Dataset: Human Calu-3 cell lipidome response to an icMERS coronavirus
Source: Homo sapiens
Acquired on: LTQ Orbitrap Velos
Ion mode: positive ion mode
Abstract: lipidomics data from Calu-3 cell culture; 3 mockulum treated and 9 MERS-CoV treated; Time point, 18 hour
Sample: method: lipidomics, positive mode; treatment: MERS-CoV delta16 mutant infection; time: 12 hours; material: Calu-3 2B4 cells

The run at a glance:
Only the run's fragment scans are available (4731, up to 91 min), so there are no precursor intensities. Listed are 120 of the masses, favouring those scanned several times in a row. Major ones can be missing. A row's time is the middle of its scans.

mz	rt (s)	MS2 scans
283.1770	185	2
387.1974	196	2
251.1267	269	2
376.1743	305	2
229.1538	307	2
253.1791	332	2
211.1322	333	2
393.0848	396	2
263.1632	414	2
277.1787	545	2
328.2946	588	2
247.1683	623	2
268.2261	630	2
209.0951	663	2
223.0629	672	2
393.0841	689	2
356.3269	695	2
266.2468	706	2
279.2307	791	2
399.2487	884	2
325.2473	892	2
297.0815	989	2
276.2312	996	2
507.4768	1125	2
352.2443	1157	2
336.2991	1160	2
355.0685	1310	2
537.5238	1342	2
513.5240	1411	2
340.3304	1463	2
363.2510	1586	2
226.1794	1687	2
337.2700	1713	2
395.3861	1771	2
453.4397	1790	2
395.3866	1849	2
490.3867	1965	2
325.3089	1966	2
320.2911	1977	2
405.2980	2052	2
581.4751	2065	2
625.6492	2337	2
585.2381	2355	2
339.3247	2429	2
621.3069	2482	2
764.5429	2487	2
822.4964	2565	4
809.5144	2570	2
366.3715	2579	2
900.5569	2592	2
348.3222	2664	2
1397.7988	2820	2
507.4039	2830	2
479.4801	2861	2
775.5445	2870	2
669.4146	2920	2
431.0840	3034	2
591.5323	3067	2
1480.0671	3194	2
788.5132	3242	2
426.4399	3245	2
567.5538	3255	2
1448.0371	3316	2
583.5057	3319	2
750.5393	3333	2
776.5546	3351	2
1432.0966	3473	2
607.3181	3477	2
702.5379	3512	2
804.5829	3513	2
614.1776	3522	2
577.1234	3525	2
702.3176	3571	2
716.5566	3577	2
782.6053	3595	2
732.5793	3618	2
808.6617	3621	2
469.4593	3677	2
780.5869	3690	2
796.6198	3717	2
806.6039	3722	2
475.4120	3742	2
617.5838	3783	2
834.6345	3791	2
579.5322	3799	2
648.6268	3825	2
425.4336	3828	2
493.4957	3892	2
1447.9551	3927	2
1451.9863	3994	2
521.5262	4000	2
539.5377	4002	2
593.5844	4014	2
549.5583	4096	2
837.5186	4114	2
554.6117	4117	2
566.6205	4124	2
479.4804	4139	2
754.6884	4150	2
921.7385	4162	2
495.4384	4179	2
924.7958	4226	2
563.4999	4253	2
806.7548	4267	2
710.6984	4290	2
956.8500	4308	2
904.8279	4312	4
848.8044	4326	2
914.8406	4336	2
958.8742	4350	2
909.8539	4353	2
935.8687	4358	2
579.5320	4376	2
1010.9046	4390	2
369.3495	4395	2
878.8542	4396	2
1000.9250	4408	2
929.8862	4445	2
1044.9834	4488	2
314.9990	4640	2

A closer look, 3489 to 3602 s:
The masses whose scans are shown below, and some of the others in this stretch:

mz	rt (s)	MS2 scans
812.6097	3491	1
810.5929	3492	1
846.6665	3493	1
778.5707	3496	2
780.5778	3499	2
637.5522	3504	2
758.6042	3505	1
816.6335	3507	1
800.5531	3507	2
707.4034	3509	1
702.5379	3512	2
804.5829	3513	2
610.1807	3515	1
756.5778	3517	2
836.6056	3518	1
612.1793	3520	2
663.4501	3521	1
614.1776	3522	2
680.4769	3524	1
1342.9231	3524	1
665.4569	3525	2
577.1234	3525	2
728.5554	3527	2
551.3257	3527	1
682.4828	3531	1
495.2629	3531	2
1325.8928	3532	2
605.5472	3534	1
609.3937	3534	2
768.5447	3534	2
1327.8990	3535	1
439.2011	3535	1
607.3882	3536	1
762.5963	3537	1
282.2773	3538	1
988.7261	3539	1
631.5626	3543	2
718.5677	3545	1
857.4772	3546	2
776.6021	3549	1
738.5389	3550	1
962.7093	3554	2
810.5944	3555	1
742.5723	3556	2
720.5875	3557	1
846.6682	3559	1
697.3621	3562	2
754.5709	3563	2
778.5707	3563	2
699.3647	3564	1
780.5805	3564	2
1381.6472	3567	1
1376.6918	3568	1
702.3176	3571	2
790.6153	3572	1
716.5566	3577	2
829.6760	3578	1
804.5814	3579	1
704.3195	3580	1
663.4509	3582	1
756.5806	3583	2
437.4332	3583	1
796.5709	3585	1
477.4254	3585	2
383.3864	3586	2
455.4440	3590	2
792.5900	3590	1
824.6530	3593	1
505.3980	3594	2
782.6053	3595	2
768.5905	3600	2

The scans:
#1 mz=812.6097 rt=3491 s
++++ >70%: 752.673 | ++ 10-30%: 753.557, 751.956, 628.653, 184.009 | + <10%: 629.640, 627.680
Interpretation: Ion formula C46H87NO8P+; adduct and structure open. This scan alone may not settle the call. Much of the strong signal is not assigned to this ion.

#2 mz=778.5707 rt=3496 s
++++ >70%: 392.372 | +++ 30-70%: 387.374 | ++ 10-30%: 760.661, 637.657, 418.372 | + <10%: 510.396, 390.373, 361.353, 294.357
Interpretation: Ion formula C45H81NO7P+; adduct and structure open. This scan alone may not settle the call. Much of the strong signal is not assigned to this ion.

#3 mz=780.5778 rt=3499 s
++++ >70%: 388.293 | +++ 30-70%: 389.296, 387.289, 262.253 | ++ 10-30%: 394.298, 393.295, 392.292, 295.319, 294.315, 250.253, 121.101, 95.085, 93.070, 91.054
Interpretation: Tentative composition C45H81NO7P+. What was isolated is the M+2 isotope of that ion. Estimated probability 0.89.

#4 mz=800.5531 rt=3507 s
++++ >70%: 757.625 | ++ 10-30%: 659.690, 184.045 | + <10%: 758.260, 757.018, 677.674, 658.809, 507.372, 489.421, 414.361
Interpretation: Tentative composition C45H80NNaO7P+. This scan alone may not settle the call. Much of the strong signal is not assigned to this ion.

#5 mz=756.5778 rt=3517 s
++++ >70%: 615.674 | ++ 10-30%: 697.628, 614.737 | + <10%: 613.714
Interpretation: Tentative composition C43H81NO7P+. What was isolated is the M+2 isotope of that ion.

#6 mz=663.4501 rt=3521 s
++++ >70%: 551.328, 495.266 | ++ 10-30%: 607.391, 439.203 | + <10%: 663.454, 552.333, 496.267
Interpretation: [M+H]+ of C42H63O4P; probably Tris(2,4-di-tert-butylphenyl)phosphate, CC(C)(C)c1ccc(OP(=O)(Oc2ccc(C(C)(C)C)cc2C(C)(C)C)Oc2ccc(C(C)(C)C)cc2C(C)(C)C)c(C(C)(C)C)c1 or a near isomer. Estimated probability 0.75.
Peak formulas, by exact mass: 439.203 C26H32O4P+; 495.266 C30H40O4P+; 551.328 C34H48O4P+; 607.391 C38H56O4P+ (loss of C4H8); 663.454 C42H64O4P+ (precursor)
Possible structures for C42H63O4P [M+H]+ (probability): Tris(2,4-di-tert-butylphenyl)phosphate, CC(C)(C)c1ccc(OP(=O)(Oc2ccc(C(C)(C)C)cc2C(C)(C)C)Oc2ccc(C(C)(C)C)cc2C(C)(C)C)c(C(C)(C)C)c1 (40%); tris(3,5-ditert-butylphenyl) phosphate, CC(C)(C)c1cc(OP(=O)(Oc2cc(C(C)(C)C)cc(C(C)(C)C)c2)Oc2cc(C(C)(C)C)cc(C(C)(C)C)c2)cc(C(C)(C)C)c1 (4%); none of these (56%)

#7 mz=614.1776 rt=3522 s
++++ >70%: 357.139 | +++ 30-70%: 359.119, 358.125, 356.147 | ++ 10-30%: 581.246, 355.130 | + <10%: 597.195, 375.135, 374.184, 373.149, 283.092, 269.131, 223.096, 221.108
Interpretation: Tentative formulas, best first: C29H32N3O10S+ 0.11.

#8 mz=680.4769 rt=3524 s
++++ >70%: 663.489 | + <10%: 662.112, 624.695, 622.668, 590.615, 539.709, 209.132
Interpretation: Tentative composition C42H67NO4P+. Another ion of the same compound would help confirm this. Much of the strong signal is not assigned to this ion.

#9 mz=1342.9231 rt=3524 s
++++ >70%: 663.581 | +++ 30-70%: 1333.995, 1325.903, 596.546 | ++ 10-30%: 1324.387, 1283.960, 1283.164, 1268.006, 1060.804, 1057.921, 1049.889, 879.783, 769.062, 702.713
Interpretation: Tentative composition C84H130NO8P2+. Another ion of the same compound would help confirm this. Much of the strong signal is not assigned to this ion.

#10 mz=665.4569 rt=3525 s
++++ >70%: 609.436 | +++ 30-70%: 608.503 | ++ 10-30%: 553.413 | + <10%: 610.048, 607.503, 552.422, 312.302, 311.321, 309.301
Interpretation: Tentative composition C42H64O4P+. What was isolated is the M+2 isotope of that ion.

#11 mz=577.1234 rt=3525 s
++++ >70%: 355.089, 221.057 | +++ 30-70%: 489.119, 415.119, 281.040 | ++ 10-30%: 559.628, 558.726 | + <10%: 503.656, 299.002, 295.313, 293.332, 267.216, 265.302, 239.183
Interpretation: Reads as siloxane background ion. This scan alone may not settle the call. Estimated probability 0.93.

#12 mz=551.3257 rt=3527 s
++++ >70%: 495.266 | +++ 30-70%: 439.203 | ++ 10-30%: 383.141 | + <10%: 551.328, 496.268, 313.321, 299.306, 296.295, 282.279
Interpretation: [M+H]+ of C34H47O4P; best candidate, uncertain: bis(2,4-ditert-butylphenyl) phenyl phosphate, CC(C)(C)c1ccc(OP(=O)(Oc2ccccc2)Oc2ccc(C(C)(C)C)cc2C(C)(C)C)c(C(C)(C)C)c1. Estimated probability 0.53.
Peak formulas, by exact mass: 383.141 C22H24O4P+; 439.203 C26H32O4P+; 495.266 C30H40O4P+ (loss of C4H8); 551.328 C34H48O4P+ (precursor)
Possible structures for C34H47O4P [M+H]+ (probability): bis(2,4-ditert-butylphenyl) phenyl phosphate, CC(C)(C)c1ccc(OP(=O)(Oc2ccccc2)Oc2ccc(C(C)(C)C)cc2C(C)(C)C)c(C(C)(C)C)c1 (53%); none of these (47%)

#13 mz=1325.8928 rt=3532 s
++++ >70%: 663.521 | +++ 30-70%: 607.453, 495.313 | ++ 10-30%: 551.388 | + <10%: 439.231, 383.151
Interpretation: Ion formula C84H127O8P2+; adduct and structure open. Another ion of the same compound would help confirm this. Much of the strong signal is not assigned to this ion.

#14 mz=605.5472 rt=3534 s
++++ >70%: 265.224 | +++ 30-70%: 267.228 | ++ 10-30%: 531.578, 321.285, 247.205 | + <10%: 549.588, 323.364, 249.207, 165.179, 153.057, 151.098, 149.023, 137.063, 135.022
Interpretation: Ion formula C39H73O4+; adduct and structure open. This scan alone may not settle the call.

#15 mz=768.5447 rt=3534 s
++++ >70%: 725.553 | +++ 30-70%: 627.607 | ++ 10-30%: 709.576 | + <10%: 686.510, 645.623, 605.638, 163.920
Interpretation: Ion formula C41H80NNaO8P+; adduct and structure open. This scan alone may not settle the call.

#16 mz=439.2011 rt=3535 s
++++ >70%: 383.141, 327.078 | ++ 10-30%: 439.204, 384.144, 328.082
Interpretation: Tentative composition C26H32O4P+. May be an in-source fragment. Estimated probability 0.78.
Peak formulas, by exact mass: 327.078 C18H16O4P+; 383.141 C22H24O4P+ (loss of C4H8); 439.204 C26H32O4P+ (precursor)

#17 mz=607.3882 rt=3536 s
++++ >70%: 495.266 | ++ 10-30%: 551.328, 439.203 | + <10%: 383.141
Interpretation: Ion C38H56O4P+, likely [M+H]+ of C38H55O4P; structure open. Estimated probability 0.88. Likely class: Organic phosphoric acids and derivatives.
Peak formulas, by exact mass: 439.203 C26H32O4P+; 495.266 C30H40O4P+; 551.328 C34H48O4P+ (loss of C4H8)
Possible structures for C38H55O4P [M+H]+ (probability): CC(C)(C)c1ccc(OP(=O)(Oc2ccc(C(C)(C)C)cc2C(C)(C)C)Oc2ccc(C(C)(C)C)cc2C(C)(C)C)cc1 (in silico) (16%); (2-tert-butylphenyl) bis(2,4-ditert-butylphenyl) phosphate, CC(C)(C)c1ccc(OP(=O)(Oc2ccccc2C(C)(C)C)Oc2ccc(C(C)(C)C)cc2C(C)(C)C)c(C(C)(C)C)c1 (4%); none of these (80%)

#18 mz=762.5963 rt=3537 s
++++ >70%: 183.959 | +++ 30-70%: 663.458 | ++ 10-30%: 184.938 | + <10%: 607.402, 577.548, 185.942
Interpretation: Ion C42H85NO8P+, likely [M]+ of C42H85NO8P; structure open. Much of the strong signal is not assigned to this ion.

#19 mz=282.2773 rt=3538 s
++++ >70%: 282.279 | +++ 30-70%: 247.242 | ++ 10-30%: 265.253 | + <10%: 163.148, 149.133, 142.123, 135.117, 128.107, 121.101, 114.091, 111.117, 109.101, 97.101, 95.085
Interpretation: Tentatively the lipid FA 18:1 amide (C18H35NO, [M+H]+). Estimated probability 0.61.
Peak formulas, by exact mass: 95.085 C7H11+; 97.101 C7H13+; 109.101 C8H13+; 111.117 C8H15+; 114.091 C6H12NO+; 121.101 C9H13+; 128.107 C7H14NO+; 135.117 C10H15+; 142.123 C8H16NO+; 149.133 C11H17+; 247.242 C18H31+ (loss of H2O + NH3); 265.253 C18H33O+ (loss of NH3); 282.279 C18H36NO+ (precursor)

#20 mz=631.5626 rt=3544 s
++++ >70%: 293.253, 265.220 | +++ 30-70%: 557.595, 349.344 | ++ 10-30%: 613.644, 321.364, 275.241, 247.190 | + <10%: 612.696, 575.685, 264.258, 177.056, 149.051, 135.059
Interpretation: Ion formula C41H75O4+; adduct and structure open. This scan alone may not settle the call. Much of the strong signal is not assigned to this ion.

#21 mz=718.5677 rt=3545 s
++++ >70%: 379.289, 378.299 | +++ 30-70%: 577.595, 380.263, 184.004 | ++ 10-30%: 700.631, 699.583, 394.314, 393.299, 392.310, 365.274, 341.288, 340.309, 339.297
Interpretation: Tentative composition C40H81NO7P+. This scan alone may not settle the call.

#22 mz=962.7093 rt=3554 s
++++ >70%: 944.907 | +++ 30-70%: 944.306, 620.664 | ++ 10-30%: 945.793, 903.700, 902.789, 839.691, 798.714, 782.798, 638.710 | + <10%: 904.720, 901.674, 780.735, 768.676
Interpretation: Tentative composition C52H100NO14+. This scan alone may not settle the call.

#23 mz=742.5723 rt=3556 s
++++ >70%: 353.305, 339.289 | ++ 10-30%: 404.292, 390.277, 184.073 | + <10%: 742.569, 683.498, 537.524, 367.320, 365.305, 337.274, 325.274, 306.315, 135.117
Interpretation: Tentative composition C42H81NO7P+.
Peak formulas, by exact mass: 184.073 C5H15NO4P+; 325.274 C20H37O3+; 337.274 C21H37O3+; 339.289 C21H39O3+; 353.305 C22H41O3+; 365.305 C23H41O3+; 367.320 C23H43O3+; 390.277 C20H41NO4P+; 404.292 C21H43NO4P+; 683.498 C39H72O7P+ (loss of C3H9N); 742.569 C42H81NO7P+ (precursor)

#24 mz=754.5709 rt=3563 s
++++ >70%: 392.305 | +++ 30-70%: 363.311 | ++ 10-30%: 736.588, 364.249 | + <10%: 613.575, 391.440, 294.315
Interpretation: Tentative composition C43H81NO7P+. Estimated probability 0.72.
Peak formulas, by exact mass: 364.249 C21H34NO4+

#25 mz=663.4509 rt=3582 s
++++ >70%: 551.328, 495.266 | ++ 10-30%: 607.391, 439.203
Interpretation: [M+H]+ of C42H63O4P; probably Tris(2,4-di-tert-butylphenyl)phosphate, CC(C)(C)c1ccc(OP(=O)(Oc2ccc(C(C)(C)C)cc2C(C)(C)C)Oc2ccc(C(C)(C)C)cc2C(C)(C)C)c(C(C)(C)C)c1 or a near isomer. Estimated probability 0.75.
Peak formulas, by exact mass: 439.203 C26H32O4P+; 495.266 C30H40O4P+; 551.328 C34H48O4P+; 607.391 C38H56O4P+ (loss of C4H8)
Possible structures for C42H63O4P [M+H]+ (probability): Tris(2,4-di-tert-butylphenyl)phosphate, CC(C)(C)c1ccc(OP(=O)(Oc2ccc(C(C)(C)C)cc2C(C)(C)C)Oc2ccc(C(C)(C)C)cc2C(C)(C)C)c(C(C)(C)C)c1 (40%); tris(3,5-ditert-butylphenyl) phosphate, CC(C)(C)c1cc(OP(=O)(Oc2cc(C(C)(C)C)cc(C(C)(C)C)c2)Oc2cc(C(C)(C)C)cc(C(C)(C)C)c2)cc(C(C)(C)C)c1 (4%); none of these (56%)

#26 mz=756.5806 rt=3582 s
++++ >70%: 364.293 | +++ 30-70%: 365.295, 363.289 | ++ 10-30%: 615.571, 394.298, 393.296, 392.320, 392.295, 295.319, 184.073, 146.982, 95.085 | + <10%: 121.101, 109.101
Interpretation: By mass alone: 121.101 C9H13+, 109.101 C8H13+, 95.085 C7H11+.

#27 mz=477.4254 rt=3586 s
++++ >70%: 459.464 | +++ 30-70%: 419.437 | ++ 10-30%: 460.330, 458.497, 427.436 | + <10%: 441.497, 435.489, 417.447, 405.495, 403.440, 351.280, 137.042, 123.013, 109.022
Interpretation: Tentative composition C29H58NaO3+. Another ion of the same compound would help confirm this.

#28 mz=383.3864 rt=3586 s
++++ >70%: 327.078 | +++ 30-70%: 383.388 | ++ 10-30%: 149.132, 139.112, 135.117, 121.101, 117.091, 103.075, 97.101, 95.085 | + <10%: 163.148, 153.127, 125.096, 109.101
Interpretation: Ion C25H51O2+, likely [M+H]+ of C25H50O2; structure open. Estimated probability 0.87.
Peak formulas, by exact mass: 95.085 C7H11+; 97.101 C7H13+; 103.075 C5H11O2+; 109.101 C8H13+; 117.091 C6H13O2+; 121.101 C9H13+; 125.096 C8H13O+; 135.117 C10H15+; 139.112 C9H15O+; 149.132 C11H17+; 153.127 C10H17O+; 163.148 C12H19+; 383.388 C25H51O2+ (precursor)
Possible structures for C25H50O2 [M+H]+ (probability): Methyl tetracosanoate, CCCCCCCCCCCCCCCCCCCCCCCC(=O)OC (38%); none of these (62%)

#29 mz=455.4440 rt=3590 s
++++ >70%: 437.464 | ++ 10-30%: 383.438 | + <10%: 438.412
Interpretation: Tentative composition C29H59O3+. This scan alone may not settle the call. Much of the strong signal is not assigned to this ion.

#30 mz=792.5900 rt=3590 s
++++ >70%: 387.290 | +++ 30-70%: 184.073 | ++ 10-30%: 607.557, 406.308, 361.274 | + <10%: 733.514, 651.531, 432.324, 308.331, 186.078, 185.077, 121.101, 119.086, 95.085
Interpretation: Tentative composition C46H83NO7P+. Estimated probability 0.80.
Peak formulas, by exact mass: 184.073 C5H15NO4P+; 308.331 C21H42N+; 361.274 C23H37O3+; 387.290 C25H39O3+; 406.308 C21H45NO4P+; 432.324 C23H47NO4P+; 733.514 C43H74O7P+ (loss of C3H9N)

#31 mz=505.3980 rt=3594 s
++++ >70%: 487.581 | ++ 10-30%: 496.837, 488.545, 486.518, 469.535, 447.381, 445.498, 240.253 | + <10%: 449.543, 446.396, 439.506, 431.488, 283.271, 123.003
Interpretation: Tentative composition C30H53N2O4+. This scan alone may not settle the call.

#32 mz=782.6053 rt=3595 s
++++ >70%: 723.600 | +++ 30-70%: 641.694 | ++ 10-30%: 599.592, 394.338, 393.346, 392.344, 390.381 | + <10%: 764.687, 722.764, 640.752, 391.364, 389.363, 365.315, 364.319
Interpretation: Tentative composition C45H85NO7P+. This scan alone may not settle the call.

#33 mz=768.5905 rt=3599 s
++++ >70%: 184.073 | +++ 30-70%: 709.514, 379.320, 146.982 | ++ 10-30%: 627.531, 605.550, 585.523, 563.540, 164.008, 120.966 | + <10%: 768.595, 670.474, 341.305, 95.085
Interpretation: Tentatively the lipid PC 36:2 (C44H84NO8P, [M+H-H2O]+). This scan alone may not settle the call. Estimated probability 0.58.
Peak formulas, by exact mass: 95.085 C7H11+; 184.073 C5H15NO4P+; 341.305 C21H41O3+; 379.320 C24H43O3+; 563.540 C37H71O3+; 585.523 C39H69O3+; 605.550 C39H73O4+; 709.514 C41H74O7P+ (loss of C3H9N); 768.595 C44H83NO7P+ (precursor)

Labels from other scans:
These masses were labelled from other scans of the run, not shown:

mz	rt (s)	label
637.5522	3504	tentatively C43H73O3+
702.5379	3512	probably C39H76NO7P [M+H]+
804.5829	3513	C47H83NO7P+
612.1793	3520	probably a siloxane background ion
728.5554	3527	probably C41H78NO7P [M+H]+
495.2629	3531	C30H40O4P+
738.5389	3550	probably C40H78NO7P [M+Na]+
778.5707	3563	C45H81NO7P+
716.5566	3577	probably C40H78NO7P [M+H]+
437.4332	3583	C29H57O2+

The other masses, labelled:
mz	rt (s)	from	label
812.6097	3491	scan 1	probably C46H87NO8P+ (the spectrum may be mixed)
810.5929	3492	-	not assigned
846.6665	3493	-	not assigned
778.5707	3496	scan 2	probably C45H81NO7P+ (the spectrum may be mixed)
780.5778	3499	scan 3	perhaps an isotope peak of C45H81NO7P+
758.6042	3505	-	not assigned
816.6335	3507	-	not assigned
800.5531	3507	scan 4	tentatively C45H80NNaO7P+ (the spectrum may be mixed)
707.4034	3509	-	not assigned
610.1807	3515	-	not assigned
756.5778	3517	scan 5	perhaps an isotope peak of C43H81NO7P+
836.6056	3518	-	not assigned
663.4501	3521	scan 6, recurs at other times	likely Tris(2,4-di-tert-butylphenyl)phosphate or an isomer, C42H63O4P [M+H]+, usually a lab contaminant (perhaps background, or a peak's tail)
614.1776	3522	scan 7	not assigned
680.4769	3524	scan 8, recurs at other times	tentatively C42H67NO4P+ (the spectrum may be mixed) (perhaps background, or a peak's tail)
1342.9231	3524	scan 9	tentatively C84H130NO8P2+ (the spectrum may be mixed)
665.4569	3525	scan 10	perhaps an isotope peak of C42H64O4P+
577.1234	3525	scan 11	probably a siloxane background ion
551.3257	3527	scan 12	tentatively bis(2,4-ditert-butylphenyl) phenyl phosphate, C34H47O4P [M+H]+, usually a lab contaminant
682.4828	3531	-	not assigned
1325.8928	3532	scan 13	probably C84H127O8P2+ (the spectrum may be mixed)
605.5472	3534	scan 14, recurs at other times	probably C39H73O4+ (perhaps background, or a peak's tail)
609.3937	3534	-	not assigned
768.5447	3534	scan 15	probably C41H80NNaO8P+
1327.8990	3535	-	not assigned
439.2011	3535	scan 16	tentatively C26H32O4P+
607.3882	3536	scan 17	probably C38H55O4P [M+H]+
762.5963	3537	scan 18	probably C42H85NO8P [M]+ (the spectrum may be mixed)
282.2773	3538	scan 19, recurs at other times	tentatively FA 18:1 amide, C18H35NO [M+H]+, usually a lab contaminant (perhaps background, or a peak's tail)
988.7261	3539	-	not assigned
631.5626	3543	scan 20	probably C41H75O4+ (the spectrum may be mixed)
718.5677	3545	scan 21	tentatively C40H81NO7P+
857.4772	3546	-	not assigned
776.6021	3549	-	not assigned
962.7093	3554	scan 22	tentatively C52H100NO14+
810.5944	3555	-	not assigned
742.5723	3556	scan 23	tentatively C42H81NO7P+
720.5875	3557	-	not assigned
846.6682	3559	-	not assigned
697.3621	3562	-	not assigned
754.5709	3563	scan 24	tentatively C43H81NO7P+
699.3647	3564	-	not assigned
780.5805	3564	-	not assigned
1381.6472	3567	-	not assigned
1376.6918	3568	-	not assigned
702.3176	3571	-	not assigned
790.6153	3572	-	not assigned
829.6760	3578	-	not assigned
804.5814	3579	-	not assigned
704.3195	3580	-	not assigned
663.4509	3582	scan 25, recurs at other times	likely Tris(2,4-di-tert-butylphenyl)phosphate or an isomer, C42H63O4P [M+H]+, usually a lab contaminant (perhaps background, or a peak's tail)
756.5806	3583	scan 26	not assigned
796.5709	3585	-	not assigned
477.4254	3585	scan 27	tentatively C29H58NaO3+
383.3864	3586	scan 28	probably C25H50O2 [M+H]+
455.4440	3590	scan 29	tentatively C29H59O3+ (the spectrum may be mixed)
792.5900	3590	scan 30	tentatively C46H83NO7P+
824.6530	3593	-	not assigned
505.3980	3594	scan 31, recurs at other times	tentatively C30H53N2O4+ (perhaps background, or a peak's tail)
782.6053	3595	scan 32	tentatively C45H85NO7P+
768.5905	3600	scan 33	tentatively PC 36:2, C44H84NO8P [M+H-H2O]+